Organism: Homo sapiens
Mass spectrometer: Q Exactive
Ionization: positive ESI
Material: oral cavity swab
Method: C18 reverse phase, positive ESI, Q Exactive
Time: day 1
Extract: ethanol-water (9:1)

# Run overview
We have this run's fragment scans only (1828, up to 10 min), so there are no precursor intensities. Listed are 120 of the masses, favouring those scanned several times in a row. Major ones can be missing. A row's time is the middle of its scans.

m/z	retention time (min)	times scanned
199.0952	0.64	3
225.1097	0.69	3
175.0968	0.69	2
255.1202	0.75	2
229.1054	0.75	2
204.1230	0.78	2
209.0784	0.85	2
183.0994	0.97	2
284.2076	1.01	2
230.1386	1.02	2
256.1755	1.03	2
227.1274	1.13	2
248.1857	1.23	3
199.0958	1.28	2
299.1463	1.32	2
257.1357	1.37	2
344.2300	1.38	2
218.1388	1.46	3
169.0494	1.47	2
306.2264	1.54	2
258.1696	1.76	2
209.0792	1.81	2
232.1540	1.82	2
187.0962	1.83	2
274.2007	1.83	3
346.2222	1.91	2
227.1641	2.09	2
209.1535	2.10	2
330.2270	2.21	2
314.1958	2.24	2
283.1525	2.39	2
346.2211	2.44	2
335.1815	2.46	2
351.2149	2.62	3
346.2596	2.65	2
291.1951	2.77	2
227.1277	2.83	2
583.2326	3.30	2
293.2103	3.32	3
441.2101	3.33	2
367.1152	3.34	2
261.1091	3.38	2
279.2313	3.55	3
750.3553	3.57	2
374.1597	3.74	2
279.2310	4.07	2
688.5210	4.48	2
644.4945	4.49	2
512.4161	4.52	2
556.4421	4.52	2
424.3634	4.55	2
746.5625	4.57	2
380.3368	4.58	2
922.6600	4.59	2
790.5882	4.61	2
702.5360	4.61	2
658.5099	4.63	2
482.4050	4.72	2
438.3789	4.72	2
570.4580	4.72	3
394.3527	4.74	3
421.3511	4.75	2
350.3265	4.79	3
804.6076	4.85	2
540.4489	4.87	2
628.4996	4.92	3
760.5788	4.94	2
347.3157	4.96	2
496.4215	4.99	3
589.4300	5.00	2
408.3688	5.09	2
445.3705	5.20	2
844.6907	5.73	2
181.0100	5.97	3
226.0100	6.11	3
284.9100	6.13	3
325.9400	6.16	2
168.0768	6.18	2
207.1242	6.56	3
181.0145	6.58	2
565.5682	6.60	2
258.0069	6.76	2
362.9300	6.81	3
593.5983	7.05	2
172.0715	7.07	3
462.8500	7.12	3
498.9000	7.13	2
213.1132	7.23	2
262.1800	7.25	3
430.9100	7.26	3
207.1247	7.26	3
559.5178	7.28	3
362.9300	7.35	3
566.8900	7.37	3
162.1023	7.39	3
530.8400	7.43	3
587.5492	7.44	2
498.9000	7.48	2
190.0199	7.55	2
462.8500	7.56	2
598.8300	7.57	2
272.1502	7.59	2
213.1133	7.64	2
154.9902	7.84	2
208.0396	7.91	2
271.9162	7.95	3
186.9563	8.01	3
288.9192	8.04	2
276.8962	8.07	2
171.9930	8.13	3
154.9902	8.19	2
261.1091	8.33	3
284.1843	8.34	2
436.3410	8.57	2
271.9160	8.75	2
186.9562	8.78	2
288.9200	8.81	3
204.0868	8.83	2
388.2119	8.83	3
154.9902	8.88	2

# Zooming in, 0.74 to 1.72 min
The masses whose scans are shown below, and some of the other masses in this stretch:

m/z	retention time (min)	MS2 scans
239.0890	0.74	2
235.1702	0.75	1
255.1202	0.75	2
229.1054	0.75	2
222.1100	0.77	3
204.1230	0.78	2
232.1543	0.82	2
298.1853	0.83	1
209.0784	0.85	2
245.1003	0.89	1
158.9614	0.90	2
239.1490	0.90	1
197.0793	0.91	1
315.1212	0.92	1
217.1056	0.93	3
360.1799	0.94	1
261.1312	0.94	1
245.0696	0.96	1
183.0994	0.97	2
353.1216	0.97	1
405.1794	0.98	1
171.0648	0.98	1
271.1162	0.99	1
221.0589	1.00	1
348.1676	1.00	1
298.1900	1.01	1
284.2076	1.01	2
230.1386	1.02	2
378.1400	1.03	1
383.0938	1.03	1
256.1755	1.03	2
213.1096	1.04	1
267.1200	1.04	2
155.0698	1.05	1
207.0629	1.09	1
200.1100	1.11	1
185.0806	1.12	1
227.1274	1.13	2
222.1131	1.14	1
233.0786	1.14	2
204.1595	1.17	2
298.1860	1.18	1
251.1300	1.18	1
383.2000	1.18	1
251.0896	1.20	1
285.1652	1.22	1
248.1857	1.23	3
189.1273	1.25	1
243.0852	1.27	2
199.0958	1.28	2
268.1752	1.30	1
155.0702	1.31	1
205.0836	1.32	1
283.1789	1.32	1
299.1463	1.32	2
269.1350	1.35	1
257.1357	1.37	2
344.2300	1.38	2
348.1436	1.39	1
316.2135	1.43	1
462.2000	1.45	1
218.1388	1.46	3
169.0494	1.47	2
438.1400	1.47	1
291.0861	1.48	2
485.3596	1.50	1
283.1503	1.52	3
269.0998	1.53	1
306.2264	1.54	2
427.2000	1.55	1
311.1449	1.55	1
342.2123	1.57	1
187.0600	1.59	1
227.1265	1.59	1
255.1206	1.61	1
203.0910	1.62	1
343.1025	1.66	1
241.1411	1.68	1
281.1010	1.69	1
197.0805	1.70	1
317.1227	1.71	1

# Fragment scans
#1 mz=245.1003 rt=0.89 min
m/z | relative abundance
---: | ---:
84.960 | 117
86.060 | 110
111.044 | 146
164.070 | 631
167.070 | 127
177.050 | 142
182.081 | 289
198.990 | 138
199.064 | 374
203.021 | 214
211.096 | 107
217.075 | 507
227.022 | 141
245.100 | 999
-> Best ion formula, uncertain: C9H18NaO6+. A better scan would help confirm this. Some main peaks are unassigned, so the spectrum may be mixed.

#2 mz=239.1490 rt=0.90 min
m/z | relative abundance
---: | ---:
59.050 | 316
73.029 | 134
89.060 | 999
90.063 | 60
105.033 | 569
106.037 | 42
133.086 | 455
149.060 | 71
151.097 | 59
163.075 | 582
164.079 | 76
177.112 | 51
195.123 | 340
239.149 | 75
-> Likely pentaethylene glycol, OCCOCCOCCOCCOCCO or a close isomer (C10H22O6, [M+H]+). Estimated probability 0.72.
Possible structures for C10H22O6 [M+H]+ (probability):
pentaethylene glycol, OCCOCCOCCOCCOCCO (45%)
other (55%)

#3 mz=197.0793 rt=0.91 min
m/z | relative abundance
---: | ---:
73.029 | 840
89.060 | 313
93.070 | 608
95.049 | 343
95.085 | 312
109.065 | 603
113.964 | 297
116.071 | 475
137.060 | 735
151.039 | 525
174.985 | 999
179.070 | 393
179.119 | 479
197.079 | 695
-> C8H14NaO4+; most likely C8H14O4 as [M+Na]+. No structure assigned. A better scan would help confirm this. Estimated probability 0.72.

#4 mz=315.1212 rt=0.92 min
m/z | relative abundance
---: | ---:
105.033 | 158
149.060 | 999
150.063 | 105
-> Likely Diethylene glycol dibenzoate, O=C(OCCOCCOC(=O)c1ccccc1)c1ccccc1 (C18H18O5, [M+H]+). Estimated probability 0.84.
Possible structures for C18H18O5 [M+H]+ (probability):
Diethylene glycol dibenzoate, O=C(OCCOCCOC(=O)c1ccccc1)c1ccccc1 (84%)
other (16%)

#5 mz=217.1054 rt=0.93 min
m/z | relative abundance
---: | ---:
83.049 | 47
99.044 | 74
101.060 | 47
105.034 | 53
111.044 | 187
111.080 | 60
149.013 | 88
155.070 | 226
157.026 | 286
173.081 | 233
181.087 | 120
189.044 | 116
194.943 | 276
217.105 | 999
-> Best ion formula, uncertain: C9H14N4NaO+.

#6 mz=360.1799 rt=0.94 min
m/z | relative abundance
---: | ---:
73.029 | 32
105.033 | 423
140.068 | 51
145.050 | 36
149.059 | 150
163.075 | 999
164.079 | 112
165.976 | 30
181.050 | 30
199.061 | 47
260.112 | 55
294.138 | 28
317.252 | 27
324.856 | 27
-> [M+NH4]+ of C20H22O5; best candidate, uncertain: Di(propylene glycol) dibenzoate, CC(COCC(C)OC(=O)c1ccccc1)OC(=O)c1ccccc1. Estimated probability 0.61. Class: Benzene and substituted derivatives.
Possible structures for C20H22O5 [M+NH4]+ (probability):
Di(propylene glycol) dibenzoate, CC(COCC(C)OC(=O)c1ccccc1)OC(=O)c1ccccc1 (61%)
2-(2-benzoyloxypropoxy)propyl benzoate, CC(COC(=O)c1ccccc1)OCC(C)OC(=O)c1ccccc1 (14%)
2-(1-benzoyloxypropan-2-yloxy)propyl benzoate, CC(COC(=O)c1ccccc1)OC(C)COC(=O)c1ccccc1 (6%)
3-(3-benzoyloxypropoxy)propyl benzoate, O=C(OCCCOCCCOC(=O)c1ccccc1)c1ccccc1 (4%)
other (15%)

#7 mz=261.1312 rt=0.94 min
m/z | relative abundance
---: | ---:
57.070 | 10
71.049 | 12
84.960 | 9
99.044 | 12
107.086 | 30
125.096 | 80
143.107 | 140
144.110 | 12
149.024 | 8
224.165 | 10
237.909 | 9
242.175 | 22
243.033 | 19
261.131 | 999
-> [M+Na]+ of C10H22O6; best candidate, uncertain: pentaethylene glycol, OCCOCCOCCOCCOCCO. This ion alone may not settle the call. Estimated probability 0.61.

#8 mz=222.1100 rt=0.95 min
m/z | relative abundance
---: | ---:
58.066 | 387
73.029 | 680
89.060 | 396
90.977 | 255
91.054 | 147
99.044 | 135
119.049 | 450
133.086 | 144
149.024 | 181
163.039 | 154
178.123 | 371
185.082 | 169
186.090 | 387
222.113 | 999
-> Precursor loses 2 H2O to 186.090. Fragments: 119.049 C8H7O+, 73.029 C3H5O2+, 58.066 C3H8N+. C12H16NO3+; most likely C12H15NO3 as [M+H]+. No structure assigned. Estimated probability 0.85.

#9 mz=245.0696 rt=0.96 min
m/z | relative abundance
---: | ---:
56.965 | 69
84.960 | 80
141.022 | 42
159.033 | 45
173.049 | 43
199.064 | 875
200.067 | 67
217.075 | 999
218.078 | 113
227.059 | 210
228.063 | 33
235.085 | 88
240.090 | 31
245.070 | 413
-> Likely metal adduct ion. Estimated probability 0.85.

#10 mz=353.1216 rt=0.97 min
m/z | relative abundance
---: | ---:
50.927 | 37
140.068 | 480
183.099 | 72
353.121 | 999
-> Best ion formula, uncertain: C15H22NaO8+. A better scan would help confirm this.

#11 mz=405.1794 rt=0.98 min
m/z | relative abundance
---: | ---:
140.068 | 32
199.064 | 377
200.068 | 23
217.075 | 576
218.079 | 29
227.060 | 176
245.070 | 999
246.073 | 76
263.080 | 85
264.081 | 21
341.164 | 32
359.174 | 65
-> Ranked ion formulas (unconfirmed): C16H29N4O6S+ 0.09. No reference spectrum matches.

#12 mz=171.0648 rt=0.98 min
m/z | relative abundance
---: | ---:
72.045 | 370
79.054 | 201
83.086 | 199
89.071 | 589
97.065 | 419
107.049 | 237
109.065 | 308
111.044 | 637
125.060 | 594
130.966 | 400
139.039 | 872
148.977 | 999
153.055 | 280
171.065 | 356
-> Precursor loses CH4O to 139.039, CH2O2 to 125.060, C2H4O2 to 111.044, C2H2O3 to 97.065. Peaks explained: 139.039 C7H7O3+, 111.044 C6H7O2+. C8H11O4+; most likely C8H10O4 as [M+H]+. No structure assigned. Estimated probability 0.97.

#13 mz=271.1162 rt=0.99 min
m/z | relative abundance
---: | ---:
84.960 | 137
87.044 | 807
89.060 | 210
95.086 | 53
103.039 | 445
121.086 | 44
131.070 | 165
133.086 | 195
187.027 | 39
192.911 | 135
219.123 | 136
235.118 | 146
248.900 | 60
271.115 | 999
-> Probably not a sample metabolite as such: magnesium adduct ion, MgC13H20O3Na+. Estimated probability 0.53.

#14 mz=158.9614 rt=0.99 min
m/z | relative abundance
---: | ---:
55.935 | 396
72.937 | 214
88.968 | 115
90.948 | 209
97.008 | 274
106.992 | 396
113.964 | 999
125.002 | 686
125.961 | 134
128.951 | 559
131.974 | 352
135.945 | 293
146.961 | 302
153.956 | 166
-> Likely salt cluster ion. Estimated probability 0.80.

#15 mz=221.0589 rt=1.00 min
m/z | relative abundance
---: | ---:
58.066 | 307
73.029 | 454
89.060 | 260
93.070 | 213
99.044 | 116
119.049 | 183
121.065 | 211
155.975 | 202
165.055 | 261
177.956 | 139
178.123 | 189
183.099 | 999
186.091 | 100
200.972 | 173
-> Best ion formula, uncertain: C10H10ClN4+. A better scan would help confirm this. Some main peaks are unassigned, so the spectrum may be mixed.

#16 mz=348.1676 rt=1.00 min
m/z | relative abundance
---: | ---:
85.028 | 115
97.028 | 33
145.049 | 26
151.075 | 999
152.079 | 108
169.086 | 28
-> Low-mass fragments fit 85.028 C4H5O2+. Formula: undetermined. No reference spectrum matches.

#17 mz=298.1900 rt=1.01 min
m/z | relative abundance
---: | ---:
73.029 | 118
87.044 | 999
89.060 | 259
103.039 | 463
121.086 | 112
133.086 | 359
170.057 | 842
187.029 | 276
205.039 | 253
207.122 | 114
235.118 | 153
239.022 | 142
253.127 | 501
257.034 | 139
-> Low-mass fragments fit 121.086 C5H13O3+, 89.060 C4H9O2+, 87.044 C4H7O2+, 73.029 C3H5O2+. Possible markers: 89.060 (polyethylene glycol unit). Formula: undetermined. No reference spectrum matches.

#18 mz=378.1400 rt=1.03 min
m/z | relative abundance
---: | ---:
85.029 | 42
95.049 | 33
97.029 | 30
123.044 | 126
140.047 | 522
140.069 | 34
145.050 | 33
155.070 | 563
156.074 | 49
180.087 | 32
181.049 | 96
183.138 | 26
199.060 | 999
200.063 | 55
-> Assigned ions: 199.060 C9H11O5+, 181.049 C9H9O4+, 155.070 C8H11O3+, 123.044 C7H7O2+, 85.029 C4H5O2+. [M+NH4]+ of C15H20O10: Glucosyringic acid, COc1cc(C(=O)O)cc(OC)c1OC1OC(CO)C(O)C(O)C1O, or an isomer much like it. Estimated probability 0.94. Class: Tannins.
Possible structures for C15H20O10 [M+NH4]+ (probability):
Glucosyringic acid, COc1cc(C(=O)O)cc(OC)c1OC1OC(CO)C(O)C(O)C1O (40%)
Benzoic acid + 1O, 2MeO, O-Hex, COc1cc(C(=O)OC2OC(CO)C(O)C(O)C2O)cc(OC)c1O (12%)
other (48%)

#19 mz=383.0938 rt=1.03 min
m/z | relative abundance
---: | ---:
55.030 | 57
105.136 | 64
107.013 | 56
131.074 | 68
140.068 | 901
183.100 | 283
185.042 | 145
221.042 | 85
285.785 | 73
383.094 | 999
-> Appears at about the same time as scan 18, and the two masses fit one molecule, C15H20O10, as [M+NH4]+ there and [M+Na]+ here. The ion is then C15H20NaO10+.

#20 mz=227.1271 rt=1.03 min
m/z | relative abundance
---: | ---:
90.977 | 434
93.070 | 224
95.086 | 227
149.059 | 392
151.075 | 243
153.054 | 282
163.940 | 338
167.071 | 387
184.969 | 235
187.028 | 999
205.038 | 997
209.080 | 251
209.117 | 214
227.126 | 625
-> Precursor loses H2O to 209.117, C5H8O4 to 95.086. Best ion formula, uncertain: C12H19O4+. A better scan would help confirm this.

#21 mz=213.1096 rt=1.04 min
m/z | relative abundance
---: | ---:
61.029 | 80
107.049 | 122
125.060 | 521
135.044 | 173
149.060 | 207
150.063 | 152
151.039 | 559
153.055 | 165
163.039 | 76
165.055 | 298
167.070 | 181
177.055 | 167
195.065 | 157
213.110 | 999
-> Best ion formula, uncertain: C9H18NaO4+. The call may need more than this one scan. Some main peaks are unassigned, so the spectrum may be mixed.

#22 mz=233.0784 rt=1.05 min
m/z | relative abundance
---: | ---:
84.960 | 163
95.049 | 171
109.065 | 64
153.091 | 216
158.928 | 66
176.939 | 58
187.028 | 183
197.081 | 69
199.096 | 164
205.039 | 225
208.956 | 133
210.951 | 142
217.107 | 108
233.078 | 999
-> Best ion formula, uncertain: C11H14NaO4+. A better scan would help confirm this.

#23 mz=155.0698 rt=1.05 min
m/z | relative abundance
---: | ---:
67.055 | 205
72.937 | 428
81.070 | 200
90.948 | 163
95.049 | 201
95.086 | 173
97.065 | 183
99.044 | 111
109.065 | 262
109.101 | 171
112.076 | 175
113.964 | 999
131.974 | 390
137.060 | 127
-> Precursor loses H2O to 137.060, CH2O2 to 109.065, C2H4O2 to 95.049, C2H2O3 to 81.070. Ion formula C8H11O3+; adduct and structure open. Some main peaks are unassigned, so the spectrum may be mixed.

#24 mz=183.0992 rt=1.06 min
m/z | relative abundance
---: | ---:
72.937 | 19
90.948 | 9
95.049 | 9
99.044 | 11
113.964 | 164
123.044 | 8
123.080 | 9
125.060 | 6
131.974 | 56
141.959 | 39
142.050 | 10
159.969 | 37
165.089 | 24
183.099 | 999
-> Precursor loses H2O to 165.089. Ion formula C6H11N6O+; adduct and structure open. A better scan would help confirm this.

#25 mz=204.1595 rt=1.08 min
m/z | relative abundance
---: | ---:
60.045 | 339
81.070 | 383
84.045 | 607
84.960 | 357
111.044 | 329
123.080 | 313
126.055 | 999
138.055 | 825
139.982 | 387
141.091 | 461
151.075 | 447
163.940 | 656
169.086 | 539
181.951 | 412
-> Ion formula C10H22NO3+; adduct and structure open. A better scan would help confirm this. Some main peaks are unassigned, so the spectrum may be mixed.

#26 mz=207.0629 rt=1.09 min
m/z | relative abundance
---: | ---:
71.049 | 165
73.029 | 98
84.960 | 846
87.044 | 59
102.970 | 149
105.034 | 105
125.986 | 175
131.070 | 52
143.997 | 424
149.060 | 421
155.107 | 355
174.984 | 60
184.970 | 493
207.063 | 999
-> Best ion formula, uncertain: C9H12NaO4+. This ion alone may not settle the call. Some main peaks are unassigned, so the spectrum may be mixed.

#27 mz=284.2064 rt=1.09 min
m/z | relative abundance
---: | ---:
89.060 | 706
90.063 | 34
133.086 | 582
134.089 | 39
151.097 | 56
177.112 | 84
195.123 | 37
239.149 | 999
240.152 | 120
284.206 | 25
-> Precursor loses C2H7N to 239.149. Assigned ions: 239.149 C10H23O6+, 151.097 C6H15O4+, 133.086 C6H13O3+, 89.060 C4H9O2+. [M+NH4]+ of C12H26O6; best candidate, uncertain: 3,6,9,12,15-Pentaoxaheptadecan-1-ol, CCOCCOCCOCCOCCOCCO. Estimated probability 0.55. Class: Organooxygen compounds.
Possible structures for C12H26O6 [M+NH4]+ (probability):
3,6,9,12,15-Pentaoxaheptadecan-1-ol, CCOCCOCCOCCOCCOCCO (55%)
other (45%)

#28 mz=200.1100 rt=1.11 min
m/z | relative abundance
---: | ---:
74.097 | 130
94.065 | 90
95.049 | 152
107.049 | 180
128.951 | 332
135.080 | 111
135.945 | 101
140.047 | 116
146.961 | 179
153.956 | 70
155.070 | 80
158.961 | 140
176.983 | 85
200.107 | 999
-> Low-mass fragments fit 94.065 C6H8N+, 74.097 C4H12N+. Formula: undetermined. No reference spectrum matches.

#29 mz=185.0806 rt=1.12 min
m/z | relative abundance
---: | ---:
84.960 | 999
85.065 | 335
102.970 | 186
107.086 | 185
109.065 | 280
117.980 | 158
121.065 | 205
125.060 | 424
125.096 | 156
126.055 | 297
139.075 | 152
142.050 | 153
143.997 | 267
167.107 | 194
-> Precursor loses CH2O2 to 139.075, C2H4O2 to 125.060, CH2O2 + H2O to 121.065. C9H13O4+; most likely C9H12O4 as [M+H]+. No structure assigned.

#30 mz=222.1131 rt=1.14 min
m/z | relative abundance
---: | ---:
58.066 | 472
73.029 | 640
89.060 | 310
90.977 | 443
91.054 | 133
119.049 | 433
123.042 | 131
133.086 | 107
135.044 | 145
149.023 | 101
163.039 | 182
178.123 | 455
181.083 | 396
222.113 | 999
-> Precursor loses CO2 to 178.123, C3H9N to 163.039. Best ion formula, uncertain: C12H16NO3+. Estimated probability 0.61.

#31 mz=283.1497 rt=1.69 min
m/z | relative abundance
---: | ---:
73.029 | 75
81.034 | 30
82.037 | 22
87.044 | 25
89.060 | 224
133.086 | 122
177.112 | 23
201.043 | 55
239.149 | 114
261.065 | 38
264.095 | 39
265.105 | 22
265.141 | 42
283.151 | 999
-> Best ion formula, uncertain: C13H24NaO5+. A better scan would help confirm this. Estimated probability 0.72.

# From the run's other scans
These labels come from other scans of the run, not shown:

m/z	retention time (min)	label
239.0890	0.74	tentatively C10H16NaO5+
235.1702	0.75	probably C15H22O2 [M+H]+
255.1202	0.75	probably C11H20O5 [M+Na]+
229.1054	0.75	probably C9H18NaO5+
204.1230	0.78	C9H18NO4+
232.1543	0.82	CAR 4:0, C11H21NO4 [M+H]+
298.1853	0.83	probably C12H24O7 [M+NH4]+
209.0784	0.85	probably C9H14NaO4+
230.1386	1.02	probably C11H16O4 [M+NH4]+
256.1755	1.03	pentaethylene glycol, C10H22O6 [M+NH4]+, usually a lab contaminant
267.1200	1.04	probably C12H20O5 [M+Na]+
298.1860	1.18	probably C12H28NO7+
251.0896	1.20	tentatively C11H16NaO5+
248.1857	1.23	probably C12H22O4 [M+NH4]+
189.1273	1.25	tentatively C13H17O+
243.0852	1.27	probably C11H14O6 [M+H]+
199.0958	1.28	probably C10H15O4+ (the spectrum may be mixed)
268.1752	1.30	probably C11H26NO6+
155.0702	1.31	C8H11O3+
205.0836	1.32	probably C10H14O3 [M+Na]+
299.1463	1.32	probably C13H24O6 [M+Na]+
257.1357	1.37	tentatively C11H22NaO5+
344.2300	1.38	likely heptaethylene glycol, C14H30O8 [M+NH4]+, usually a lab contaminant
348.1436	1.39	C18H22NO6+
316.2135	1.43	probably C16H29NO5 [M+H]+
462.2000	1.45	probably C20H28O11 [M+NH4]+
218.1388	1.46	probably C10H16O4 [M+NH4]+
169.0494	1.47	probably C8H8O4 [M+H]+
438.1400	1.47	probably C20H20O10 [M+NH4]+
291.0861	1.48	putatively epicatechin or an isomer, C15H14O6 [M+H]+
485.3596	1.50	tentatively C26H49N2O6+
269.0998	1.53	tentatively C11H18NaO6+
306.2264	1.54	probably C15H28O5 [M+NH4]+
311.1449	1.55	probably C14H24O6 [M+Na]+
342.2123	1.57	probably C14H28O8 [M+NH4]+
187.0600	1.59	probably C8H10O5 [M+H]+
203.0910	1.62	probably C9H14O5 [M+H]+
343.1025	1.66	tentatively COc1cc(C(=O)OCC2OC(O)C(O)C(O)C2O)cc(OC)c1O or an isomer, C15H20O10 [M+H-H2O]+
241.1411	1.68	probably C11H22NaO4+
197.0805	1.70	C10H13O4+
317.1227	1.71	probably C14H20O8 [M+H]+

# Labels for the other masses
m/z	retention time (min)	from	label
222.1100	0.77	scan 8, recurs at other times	probably C12H15NO3 [M+H]+ (perhaps background, or a peak's tail)
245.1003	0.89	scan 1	tentatively C9H18NaO6+ (the spectrum may be mixed)
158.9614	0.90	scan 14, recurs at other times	probably a salt cluster ion (perhaps background, or a peak's tail)
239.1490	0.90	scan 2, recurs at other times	likely pentaethylene glycol or an isomer, C10H22O6 [M+H]+, usually a lab contaminant (perhaps background, or a peak's tail)
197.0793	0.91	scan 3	probably C8H14O4 [M+Na]+
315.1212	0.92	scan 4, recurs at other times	likely Diethylene glycol dibenzoate, C18H18O5 [M+H]+, usually a lab contaminant (perhaps background, or a peak's tail)
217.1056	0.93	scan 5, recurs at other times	tentatively C9H14N4NaO+ (perhaps background, or a peak's tail)
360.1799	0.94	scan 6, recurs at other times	tentatively Di(propylene glycol) dibenzoate, C20H22O5 [M+NH4]+, usually a lab contaminant (perhaps background, or a peak's tail)
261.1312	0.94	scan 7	tentatively pentaethylene glycol, C10H22O6 [M+Na]+, usually a lab contaminant
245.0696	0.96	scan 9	probably a metal adduct ion
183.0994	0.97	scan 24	probably C6H11N6O+
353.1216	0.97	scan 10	tentatively C15H22NaO8+
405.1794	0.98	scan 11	unknown
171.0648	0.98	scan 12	probably C8H10O4 [M+H]+
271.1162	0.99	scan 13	probably a magnesium adduct ion
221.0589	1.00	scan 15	tentatively C10H10ClN4+ (the spectrum may be mixed)
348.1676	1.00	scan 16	unknown
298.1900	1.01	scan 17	unknown
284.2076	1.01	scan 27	tentatively 3,6,9,12,15-Pentaoxaheptadecan-1-ol, C12H26O6 [M+NH4]+, usually a lab contaminant
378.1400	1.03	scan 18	Glucosyringic acid or an isomer, C15H20O10 [M+NH4]+
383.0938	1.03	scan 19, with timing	probably [M+Na]+ of the molecule that gives 378.1400 (Glucosyringic acid or an isomer)
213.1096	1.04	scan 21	tentatively C9H18NaO4+ (the spectrum may be mixed)
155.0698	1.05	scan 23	probably C8H11O3+ (the spectrum may be mixed)
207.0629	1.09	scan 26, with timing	probably [M+Na]+ of the molecule that gives 185.0806 (C9H12O4)
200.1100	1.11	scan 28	unknown
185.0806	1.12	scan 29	probably C9H12O4 [M+H]+
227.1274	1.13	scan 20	tentatively C12H19O4+
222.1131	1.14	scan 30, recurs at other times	tentatively C12H16NO3+ (perhaps background, or a peak's tail)
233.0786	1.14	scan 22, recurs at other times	tentatively C11H14NaO4+ (perhaps background, or a peak's tail)
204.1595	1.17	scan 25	probably C10H22NO3+ (the spectrum may be mixed)
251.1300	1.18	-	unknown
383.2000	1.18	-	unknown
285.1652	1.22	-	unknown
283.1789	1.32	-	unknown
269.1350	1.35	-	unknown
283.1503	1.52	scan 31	tentatively C13H24NaO5+
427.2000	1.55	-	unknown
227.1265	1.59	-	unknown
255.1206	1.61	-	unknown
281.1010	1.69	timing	probably [M+H-2H2O]+ of the molecule that gives 317.1227 (C14H20O8)

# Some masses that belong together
- At 1.03 min, 2 masses probably come from one molecule, Glucosyringic acid or an isomer (C15H20O10): 378.1400 [M+NH4]+ and 383.0938 [M+Na]+.
- At 1.12 min, 2 masses probably come from one molecule, C9H12O4: 185.0806 [M+H]+ and 207.0629 [M+Na]+.
- At 1.71 min, 2 masses probably come from one molecule, C14H20O8: 317.1227 [M+H]+ and 281.1010 [M+H-2H2O]+.